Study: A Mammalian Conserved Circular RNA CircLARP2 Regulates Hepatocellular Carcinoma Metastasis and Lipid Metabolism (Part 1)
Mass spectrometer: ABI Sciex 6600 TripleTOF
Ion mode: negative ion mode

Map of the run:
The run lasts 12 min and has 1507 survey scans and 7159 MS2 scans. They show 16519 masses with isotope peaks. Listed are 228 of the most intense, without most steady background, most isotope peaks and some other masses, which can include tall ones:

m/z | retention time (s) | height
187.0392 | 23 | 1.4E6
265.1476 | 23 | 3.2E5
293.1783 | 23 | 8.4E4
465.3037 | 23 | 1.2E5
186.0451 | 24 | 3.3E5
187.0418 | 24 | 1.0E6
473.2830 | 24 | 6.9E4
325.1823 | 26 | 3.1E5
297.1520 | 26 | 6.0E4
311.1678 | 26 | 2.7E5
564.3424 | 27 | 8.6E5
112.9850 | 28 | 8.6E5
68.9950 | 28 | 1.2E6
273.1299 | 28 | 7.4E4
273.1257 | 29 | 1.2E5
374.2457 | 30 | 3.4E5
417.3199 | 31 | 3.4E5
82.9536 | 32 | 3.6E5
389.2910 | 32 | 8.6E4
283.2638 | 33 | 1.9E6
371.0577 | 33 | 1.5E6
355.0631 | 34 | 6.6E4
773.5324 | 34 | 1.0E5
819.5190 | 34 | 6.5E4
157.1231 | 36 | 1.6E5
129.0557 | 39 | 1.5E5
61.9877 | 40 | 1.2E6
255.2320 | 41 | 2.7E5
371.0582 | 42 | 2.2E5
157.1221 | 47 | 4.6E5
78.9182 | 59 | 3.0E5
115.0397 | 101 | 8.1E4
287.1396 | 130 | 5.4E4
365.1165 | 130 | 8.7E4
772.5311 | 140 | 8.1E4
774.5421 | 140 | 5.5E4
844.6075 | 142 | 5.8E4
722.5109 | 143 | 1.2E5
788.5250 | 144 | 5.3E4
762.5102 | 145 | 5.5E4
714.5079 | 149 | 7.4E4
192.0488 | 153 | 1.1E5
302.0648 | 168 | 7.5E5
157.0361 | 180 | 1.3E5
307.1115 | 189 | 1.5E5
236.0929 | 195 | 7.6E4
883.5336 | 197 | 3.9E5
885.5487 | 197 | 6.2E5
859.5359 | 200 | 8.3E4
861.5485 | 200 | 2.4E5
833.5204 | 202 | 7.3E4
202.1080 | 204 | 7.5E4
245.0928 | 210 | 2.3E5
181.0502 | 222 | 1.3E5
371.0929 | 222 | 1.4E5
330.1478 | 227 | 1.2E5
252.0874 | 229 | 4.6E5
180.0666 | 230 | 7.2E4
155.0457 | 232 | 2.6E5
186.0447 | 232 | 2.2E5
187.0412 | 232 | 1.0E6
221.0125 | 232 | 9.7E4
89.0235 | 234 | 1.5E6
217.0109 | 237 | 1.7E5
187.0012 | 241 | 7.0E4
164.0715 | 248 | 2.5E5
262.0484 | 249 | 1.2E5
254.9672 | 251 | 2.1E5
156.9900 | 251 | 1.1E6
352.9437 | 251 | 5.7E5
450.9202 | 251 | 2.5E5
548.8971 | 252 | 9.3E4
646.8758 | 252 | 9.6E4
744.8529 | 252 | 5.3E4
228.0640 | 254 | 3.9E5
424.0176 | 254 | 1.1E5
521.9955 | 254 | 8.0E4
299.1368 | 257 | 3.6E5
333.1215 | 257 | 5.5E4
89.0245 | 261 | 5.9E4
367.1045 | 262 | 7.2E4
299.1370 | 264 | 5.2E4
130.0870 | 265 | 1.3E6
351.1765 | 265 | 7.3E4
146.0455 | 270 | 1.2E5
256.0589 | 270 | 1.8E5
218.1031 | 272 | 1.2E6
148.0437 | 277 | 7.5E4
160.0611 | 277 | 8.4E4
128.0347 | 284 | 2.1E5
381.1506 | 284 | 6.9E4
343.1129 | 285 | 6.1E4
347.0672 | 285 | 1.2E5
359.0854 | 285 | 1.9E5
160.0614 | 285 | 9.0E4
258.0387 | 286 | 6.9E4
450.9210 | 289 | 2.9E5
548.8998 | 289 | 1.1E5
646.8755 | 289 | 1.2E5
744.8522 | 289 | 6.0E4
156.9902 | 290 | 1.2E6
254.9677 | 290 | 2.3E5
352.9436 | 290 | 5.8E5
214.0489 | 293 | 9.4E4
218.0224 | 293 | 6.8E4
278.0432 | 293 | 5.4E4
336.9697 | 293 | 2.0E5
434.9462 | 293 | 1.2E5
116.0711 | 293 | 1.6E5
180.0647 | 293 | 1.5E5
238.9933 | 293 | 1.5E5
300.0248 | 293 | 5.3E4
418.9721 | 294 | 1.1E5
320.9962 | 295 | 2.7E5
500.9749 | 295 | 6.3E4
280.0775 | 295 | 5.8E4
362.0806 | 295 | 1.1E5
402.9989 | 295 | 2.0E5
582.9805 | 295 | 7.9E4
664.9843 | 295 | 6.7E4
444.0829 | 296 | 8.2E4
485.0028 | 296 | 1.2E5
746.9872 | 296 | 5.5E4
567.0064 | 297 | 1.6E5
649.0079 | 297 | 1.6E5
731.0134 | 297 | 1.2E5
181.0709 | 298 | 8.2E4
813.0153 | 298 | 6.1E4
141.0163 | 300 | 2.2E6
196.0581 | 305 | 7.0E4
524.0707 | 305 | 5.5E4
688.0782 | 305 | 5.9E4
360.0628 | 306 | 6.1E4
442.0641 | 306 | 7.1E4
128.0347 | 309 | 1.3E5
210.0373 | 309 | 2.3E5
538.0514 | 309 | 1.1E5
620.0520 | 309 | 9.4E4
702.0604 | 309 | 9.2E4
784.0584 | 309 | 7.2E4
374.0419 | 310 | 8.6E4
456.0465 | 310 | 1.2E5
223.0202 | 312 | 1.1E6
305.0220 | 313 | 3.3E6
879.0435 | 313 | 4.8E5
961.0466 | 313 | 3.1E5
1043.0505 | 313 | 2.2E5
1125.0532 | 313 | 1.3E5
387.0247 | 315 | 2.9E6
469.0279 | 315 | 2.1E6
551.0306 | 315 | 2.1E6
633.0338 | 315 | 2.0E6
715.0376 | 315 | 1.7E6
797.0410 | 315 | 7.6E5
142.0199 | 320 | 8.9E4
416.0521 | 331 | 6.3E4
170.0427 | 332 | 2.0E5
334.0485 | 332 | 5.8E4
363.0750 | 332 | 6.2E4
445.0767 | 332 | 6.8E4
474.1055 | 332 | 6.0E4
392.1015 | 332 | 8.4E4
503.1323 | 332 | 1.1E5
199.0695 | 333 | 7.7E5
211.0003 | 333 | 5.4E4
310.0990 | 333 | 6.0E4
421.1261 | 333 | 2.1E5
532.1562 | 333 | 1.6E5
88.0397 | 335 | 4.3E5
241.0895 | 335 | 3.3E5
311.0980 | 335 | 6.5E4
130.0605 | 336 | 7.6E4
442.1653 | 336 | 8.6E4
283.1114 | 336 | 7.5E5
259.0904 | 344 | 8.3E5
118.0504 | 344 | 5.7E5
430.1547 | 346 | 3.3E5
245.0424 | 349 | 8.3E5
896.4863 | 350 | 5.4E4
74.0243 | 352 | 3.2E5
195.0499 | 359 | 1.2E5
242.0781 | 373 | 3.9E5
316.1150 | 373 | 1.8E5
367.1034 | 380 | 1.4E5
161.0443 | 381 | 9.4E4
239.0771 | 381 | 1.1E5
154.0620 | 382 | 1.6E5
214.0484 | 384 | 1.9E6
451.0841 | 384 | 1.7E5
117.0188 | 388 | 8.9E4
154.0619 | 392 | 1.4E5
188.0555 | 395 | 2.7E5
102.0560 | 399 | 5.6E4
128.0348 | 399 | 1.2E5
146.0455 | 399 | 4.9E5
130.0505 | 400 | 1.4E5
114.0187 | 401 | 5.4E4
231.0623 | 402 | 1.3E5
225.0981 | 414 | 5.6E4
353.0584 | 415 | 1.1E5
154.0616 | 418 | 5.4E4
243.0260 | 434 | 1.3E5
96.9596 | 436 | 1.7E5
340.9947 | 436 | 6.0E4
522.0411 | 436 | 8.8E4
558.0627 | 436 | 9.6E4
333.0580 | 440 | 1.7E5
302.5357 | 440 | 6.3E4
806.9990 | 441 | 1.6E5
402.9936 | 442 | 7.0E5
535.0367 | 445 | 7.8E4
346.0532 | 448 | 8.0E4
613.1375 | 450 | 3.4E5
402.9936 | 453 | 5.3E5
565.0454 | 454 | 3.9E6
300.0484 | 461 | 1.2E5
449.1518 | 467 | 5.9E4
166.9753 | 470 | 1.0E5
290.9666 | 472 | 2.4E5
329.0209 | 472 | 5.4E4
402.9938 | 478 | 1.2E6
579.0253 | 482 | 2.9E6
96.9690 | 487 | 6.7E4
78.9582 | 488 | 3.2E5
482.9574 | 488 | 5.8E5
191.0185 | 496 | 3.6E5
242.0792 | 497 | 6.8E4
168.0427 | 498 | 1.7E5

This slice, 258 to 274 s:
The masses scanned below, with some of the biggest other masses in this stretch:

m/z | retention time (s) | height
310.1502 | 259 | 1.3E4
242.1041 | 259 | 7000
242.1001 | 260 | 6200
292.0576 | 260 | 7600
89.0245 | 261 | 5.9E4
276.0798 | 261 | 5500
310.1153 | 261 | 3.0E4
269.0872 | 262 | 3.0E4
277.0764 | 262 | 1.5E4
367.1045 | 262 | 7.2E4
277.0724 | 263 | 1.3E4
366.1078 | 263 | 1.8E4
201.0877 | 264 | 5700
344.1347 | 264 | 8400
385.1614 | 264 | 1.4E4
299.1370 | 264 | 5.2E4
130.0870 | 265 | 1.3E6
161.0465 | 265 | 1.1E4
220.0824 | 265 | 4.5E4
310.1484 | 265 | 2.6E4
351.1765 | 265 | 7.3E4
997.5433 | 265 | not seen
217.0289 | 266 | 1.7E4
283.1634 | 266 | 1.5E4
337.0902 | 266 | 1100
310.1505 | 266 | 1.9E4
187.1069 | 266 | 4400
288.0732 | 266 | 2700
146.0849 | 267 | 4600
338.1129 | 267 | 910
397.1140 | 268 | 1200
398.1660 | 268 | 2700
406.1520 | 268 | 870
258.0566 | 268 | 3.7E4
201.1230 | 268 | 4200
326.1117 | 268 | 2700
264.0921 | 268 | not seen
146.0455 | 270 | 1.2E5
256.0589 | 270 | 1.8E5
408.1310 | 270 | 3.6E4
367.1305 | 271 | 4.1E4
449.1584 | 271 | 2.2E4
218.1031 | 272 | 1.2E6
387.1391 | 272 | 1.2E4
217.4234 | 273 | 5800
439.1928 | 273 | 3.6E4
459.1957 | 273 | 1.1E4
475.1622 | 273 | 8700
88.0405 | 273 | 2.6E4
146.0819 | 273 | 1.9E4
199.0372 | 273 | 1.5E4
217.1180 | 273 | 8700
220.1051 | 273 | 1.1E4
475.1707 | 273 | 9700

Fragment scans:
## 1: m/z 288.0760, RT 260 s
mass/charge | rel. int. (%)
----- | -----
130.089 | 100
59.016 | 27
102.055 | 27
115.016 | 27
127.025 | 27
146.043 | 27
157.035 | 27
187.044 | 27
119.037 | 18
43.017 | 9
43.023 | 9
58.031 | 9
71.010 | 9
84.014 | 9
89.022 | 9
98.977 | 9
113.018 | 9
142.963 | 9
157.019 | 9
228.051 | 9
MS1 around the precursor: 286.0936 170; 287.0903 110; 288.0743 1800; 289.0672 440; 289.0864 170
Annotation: Small ions: 102.055 C4H8NO2-, 58.031 C2H4NO-, 43.017 C2H3O-. No formula scored well. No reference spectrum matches.

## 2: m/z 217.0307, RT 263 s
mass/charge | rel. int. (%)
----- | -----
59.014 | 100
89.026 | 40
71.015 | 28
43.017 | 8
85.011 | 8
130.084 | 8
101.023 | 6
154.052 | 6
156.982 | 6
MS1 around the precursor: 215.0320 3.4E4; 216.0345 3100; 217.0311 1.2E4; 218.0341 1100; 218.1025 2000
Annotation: Small ions: 71.015 C3H3O2-, 59.014 C2H3O2-, 43.017 C2H3O-. No formula scored well. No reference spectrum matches.

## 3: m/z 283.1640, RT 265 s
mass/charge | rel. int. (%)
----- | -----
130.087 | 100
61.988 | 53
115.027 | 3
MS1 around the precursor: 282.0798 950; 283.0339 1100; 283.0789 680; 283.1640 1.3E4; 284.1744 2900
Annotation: Formula candidates: C14H23N2O4- 0.44. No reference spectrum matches.

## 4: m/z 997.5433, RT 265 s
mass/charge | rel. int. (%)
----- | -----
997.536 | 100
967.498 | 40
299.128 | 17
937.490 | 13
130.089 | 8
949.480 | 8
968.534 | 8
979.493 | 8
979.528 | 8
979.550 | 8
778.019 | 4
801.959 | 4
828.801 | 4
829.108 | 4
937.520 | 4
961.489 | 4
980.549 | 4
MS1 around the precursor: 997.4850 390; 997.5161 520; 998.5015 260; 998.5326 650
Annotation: Neutral losses: H2O to 979.528, C2H4O2 to 937.520. No formula scored well. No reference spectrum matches.

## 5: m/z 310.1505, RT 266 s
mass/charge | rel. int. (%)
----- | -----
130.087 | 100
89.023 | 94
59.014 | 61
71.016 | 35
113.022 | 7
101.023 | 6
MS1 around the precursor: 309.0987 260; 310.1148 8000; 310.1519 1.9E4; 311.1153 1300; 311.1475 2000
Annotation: Best ion formula, uncertain: C12H24NO8-.
Annotated peaks: 59.014 = C2H3O2- | 89.023 = C3H5O3- | 101.023 = C4H5O3- | 130.087 = C6H12NO2-

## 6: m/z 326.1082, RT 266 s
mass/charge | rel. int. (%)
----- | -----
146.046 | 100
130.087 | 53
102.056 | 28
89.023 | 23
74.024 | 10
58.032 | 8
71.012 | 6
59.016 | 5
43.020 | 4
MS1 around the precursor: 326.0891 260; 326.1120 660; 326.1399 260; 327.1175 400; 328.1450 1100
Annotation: Ion formula C11H20NO10-; adduct and structure open. Another ion of the same compound would help confirm this.
Annotated peaks: 71.012 = C3H3O2- | 74.024 = C2H4NO2- | 89.023 = C3H5O3- | 102.056 = C4H8NO2- | 130.087 = C6H12NO2- | 146.046 = C5H8NO4-

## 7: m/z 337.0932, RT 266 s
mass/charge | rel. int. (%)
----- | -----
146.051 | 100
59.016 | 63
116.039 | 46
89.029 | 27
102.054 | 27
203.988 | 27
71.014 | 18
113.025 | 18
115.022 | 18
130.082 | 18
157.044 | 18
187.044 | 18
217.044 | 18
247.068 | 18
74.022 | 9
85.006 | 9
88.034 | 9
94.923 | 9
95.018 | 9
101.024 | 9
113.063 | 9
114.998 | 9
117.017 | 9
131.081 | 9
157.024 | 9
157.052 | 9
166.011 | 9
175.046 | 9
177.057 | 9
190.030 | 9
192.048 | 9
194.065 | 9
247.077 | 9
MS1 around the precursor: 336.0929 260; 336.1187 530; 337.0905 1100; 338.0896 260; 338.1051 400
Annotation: Small ions: 131.081 C5H11N2O2-, 113.025 C5H5O3-, 101.024 C4H5O3-, 71.014 C3H3O2-. No formula scored well. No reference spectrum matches.

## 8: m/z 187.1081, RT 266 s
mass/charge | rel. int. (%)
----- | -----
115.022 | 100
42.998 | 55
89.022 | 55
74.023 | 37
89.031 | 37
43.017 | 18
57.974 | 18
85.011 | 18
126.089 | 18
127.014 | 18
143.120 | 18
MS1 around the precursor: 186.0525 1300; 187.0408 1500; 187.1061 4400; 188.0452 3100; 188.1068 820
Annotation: Ion formula C8H15N2O3-; adduct and structure open. A better scan would help confirm this. Some main peaks are unassigned, so the spectrum may be mixed.

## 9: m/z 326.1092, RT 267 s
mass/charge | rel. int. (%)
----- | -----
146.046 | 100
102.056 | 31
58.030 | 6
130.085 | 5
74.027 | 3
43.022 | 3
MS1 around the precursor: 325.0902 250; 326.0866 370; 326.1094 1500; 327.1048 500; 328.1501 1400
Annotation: Ion formula C11H20NO10-; adduct and structure open. Another ion of the same compound would help confirm this.
Annotated peaks: 58.030 = C2H4NO- | 102.056 = C4H8NO2- | 146.046 = C5H8NO4-

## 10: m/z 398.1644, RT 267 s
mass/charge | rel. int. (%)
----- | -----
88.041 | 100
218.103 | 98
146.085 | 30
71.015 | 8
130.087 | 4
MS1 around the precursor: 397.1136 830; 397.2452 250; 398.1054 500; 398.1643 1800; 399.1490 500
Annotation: Small ions: 88.041 C3H6NO2-, 71.015 C3H3O2-. No formula scored well. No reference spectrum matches.

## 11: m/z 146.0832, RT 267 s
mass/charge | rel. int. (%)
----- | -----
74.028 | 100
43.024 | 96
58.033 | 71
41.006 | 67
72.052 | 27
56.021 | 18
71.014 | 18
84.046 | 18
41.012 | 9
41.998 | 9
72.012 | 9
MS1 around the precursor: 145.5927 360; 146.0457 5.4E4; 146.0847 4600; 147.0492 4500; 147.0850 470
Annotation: Ion formula C6H12NO3-; adduct and structure open. A better scan would help confirm this. Some main peaks are unassigned, so the spectrum may be mixed. The spectrum may be mixed.

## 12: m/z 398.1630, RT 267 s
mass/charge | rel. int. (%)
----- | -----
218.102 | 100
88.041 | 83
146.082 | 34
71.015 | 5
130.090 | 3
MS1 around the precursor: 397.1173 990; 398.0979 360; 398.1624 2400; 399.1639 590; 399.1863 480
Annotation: Neutral losses: C6H12O6 to 218.102. Small ions: 146.082 C6H12NO3-, 88.041 C3H6NO2-, 71.015 C3H3O2-. Formula candidates: C19H28NO6S- 0.43; C22H24NO6- 0.15. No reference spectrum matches.

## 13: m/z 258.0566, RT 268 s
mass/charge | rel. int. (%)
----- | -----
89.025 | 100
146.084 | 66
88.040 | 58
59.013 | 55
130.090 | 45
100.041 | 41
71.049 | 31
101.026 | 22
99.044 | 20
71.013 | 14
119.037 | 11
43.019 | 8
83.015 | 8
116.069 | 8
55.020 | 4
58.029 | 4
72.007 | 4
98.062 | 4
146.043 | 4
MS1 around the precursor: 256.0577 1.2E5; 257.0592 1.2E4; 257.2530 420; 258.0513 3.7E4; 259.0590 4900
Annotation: Small ions: 100.041 C4H6NO2-, 88.040 C3H6NO2-, 71.013 C3H3O2-, 59.013 C2H3O2-, 43.019 C2H3O-. No formula scored well. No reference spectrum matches.

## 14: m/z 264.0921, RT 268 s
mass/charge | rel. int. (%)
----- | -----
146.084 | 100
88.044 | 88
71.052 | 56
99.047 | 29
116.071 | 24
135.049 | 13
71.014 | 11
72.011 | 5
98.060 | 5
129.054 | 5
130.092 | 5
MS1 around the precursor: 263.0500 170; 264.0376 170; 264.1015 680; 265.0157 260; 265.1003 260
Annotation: Neutral losses: C5H7NO3 to 135.049. Small ions: 116.071 C5H10NO2-, 71.014 C3H3O2-. No formula scored well. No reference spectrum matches.

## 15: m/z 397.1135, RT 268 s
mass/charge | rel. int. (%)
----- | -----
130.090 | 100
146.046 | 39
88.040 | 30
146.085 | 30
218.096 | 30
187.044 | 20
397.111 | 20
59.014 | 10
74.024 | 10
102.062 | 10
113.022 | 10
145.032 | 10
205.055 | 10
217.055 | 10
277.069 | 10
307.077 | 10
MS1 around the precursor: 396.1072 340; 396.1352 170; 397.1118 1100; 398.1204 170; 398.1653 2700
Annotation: Small ions: 88.040 C3H6NO2-, 74.024 C2H4NO2-, 59.014 C2H3O2-. No formula scored well. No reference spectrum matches.

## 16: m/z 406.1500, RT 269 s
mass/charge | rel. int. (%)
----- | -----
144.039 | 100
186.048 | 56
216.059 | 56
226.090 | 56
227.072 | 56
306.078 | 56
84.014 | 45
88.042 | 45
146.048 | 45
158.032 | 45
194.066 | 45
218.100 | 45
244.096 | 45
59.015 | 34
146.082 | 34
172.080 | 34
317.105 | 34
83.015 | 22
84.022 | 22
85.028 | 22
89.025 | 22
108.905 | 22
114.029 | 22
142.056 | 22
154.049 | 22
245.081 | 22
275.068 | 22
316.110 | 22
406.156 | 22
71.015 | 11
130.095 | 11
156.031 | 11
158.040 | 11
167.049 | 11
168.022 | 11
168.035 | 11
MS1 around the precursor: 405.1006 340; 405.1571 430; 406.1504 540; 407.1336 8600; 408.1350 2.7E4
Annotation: Neutral losses: C6H10O5 to 244.096. Small ions: 146.082 C6H12NO3-, 71.015 C3H3O2-, 59.015 C2H3O2-. No formula scored well. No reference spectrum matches.

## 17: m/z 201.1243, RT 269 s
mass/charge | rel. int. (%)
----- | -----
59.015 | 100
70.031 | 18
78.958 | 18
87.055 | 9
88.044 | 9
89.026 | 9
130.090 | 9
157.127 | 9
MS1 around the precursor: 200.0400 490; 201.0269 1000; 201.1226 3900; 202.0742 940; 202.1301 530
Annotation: Ion formula C9H17N2O3-; adduct and structure open.
Annotated peaks: 59.015 = C2H3O2- | 70.031 = C3H4NO- | 87.055 = C3H7N2O-

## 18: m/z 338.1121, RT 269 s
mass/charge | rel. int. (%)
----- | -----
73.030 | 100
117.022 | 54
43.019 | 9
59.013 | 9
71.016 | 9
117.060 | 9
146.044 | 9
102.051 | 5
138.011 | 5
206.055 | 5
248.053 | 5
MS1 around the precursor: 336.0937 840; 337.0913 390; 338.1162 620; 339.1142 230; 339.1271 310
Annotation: Small ions: 73.030 C3H5O2-, 59.013 C2H3O2-, 43.019 C2H3O-. No formula scored well. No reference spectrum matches.

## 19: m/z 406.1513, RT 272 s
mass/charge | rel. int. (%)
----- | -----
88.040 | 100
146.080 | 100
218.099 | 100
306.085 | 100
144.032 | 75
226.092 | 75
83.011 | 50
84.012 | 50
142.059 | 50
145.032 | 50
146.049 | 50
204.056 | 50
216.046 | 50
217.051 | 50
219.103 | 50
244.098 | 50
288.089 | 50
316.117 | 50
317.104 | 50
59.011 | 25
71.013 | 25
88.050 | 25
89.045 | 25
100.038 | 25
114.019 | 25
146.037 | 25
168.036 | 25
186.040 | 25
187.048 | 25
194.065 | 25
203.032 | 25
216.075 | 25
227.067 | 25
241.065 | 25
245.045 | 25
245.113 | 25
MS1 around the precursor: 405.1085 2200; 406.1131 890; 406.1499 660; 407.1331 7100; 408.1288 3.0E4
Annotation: Neutral losses: C6H10O5 to 244.098. Small ions: 114.019 C4H4NO3-, 88.040 C3H6NO2-, 71.013 C3H3O2-. No formula scored well. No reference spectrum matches. The spectrum may be mixed.

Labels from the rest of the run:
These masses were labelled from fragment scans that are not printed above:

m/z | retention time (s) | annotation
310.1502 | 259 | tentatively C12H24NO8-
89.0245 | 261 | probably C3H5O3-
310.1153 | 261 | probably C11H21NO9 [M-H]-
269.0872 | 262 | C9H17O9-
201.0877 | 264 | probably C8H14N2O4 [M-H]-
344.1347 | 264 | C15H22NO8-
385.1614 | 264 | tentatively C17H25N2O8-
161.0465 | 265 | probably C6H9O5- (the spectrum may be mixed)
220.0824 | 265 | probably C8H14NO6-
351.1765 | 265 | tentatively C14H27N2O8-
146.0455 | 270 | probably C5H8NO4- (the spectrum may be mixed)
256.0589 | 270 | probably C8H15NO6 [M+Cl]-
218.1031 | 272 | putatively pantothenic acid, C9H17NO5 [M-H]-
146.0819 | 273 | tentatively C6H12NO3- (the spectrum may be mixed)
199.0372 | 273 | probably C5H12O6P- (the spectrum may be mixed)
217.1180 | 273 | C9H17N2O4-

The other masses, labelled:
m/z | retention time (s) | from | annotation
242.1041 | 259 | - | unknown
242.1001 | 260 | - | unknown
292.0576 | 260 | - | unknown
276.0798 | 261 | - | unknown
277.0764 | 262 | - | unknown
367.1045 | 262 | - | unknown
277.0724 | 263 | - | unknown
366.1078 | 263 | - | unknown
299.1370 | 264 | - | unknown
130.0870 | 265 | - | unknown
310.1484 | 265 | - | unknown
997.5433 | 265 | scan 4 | unknown
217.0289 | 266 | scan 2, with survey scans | probably an isotope peak of 215.0322
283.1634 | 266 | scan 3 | unknown
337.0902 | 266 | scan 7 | unknown
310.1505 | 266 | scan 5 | tentatively C12H24NO8-
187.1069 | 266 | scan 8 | probably C8H15N2O3- (the spectrum may be mixed)
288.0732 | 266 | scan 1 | unknown
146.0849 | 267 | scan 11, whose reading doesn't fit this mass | unknown
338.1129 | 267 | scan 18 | unknown
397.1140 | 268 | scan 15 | unknown
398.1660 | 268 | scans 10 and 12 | unknown
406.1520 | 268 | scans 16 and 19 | unknown
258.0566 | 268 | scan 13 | unknown
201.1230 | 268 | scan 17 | C9H17N2O3-
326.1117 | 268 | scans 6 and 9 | probably C11H20NO10-
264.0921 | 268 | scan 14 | unknown
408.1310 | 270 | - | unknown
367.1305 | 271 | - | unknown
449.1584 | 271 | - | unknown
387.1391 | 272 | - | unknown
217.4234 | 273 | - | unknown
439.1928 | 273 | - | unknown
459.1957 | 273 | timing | probably [2M+Na-2H]- of the molecule that gives 218.1031 (putatively pantothenic acid)
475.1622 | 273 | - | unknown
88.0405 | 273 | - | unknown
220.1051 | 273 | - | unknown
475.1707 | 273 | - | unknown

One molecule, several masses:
- At 272 s, 2 masses probably come from one molecule, putatively pantothenic acid (C9H17NO5): 218.1031 [M-H]- and 459.1957 [2M+Na-2H]-.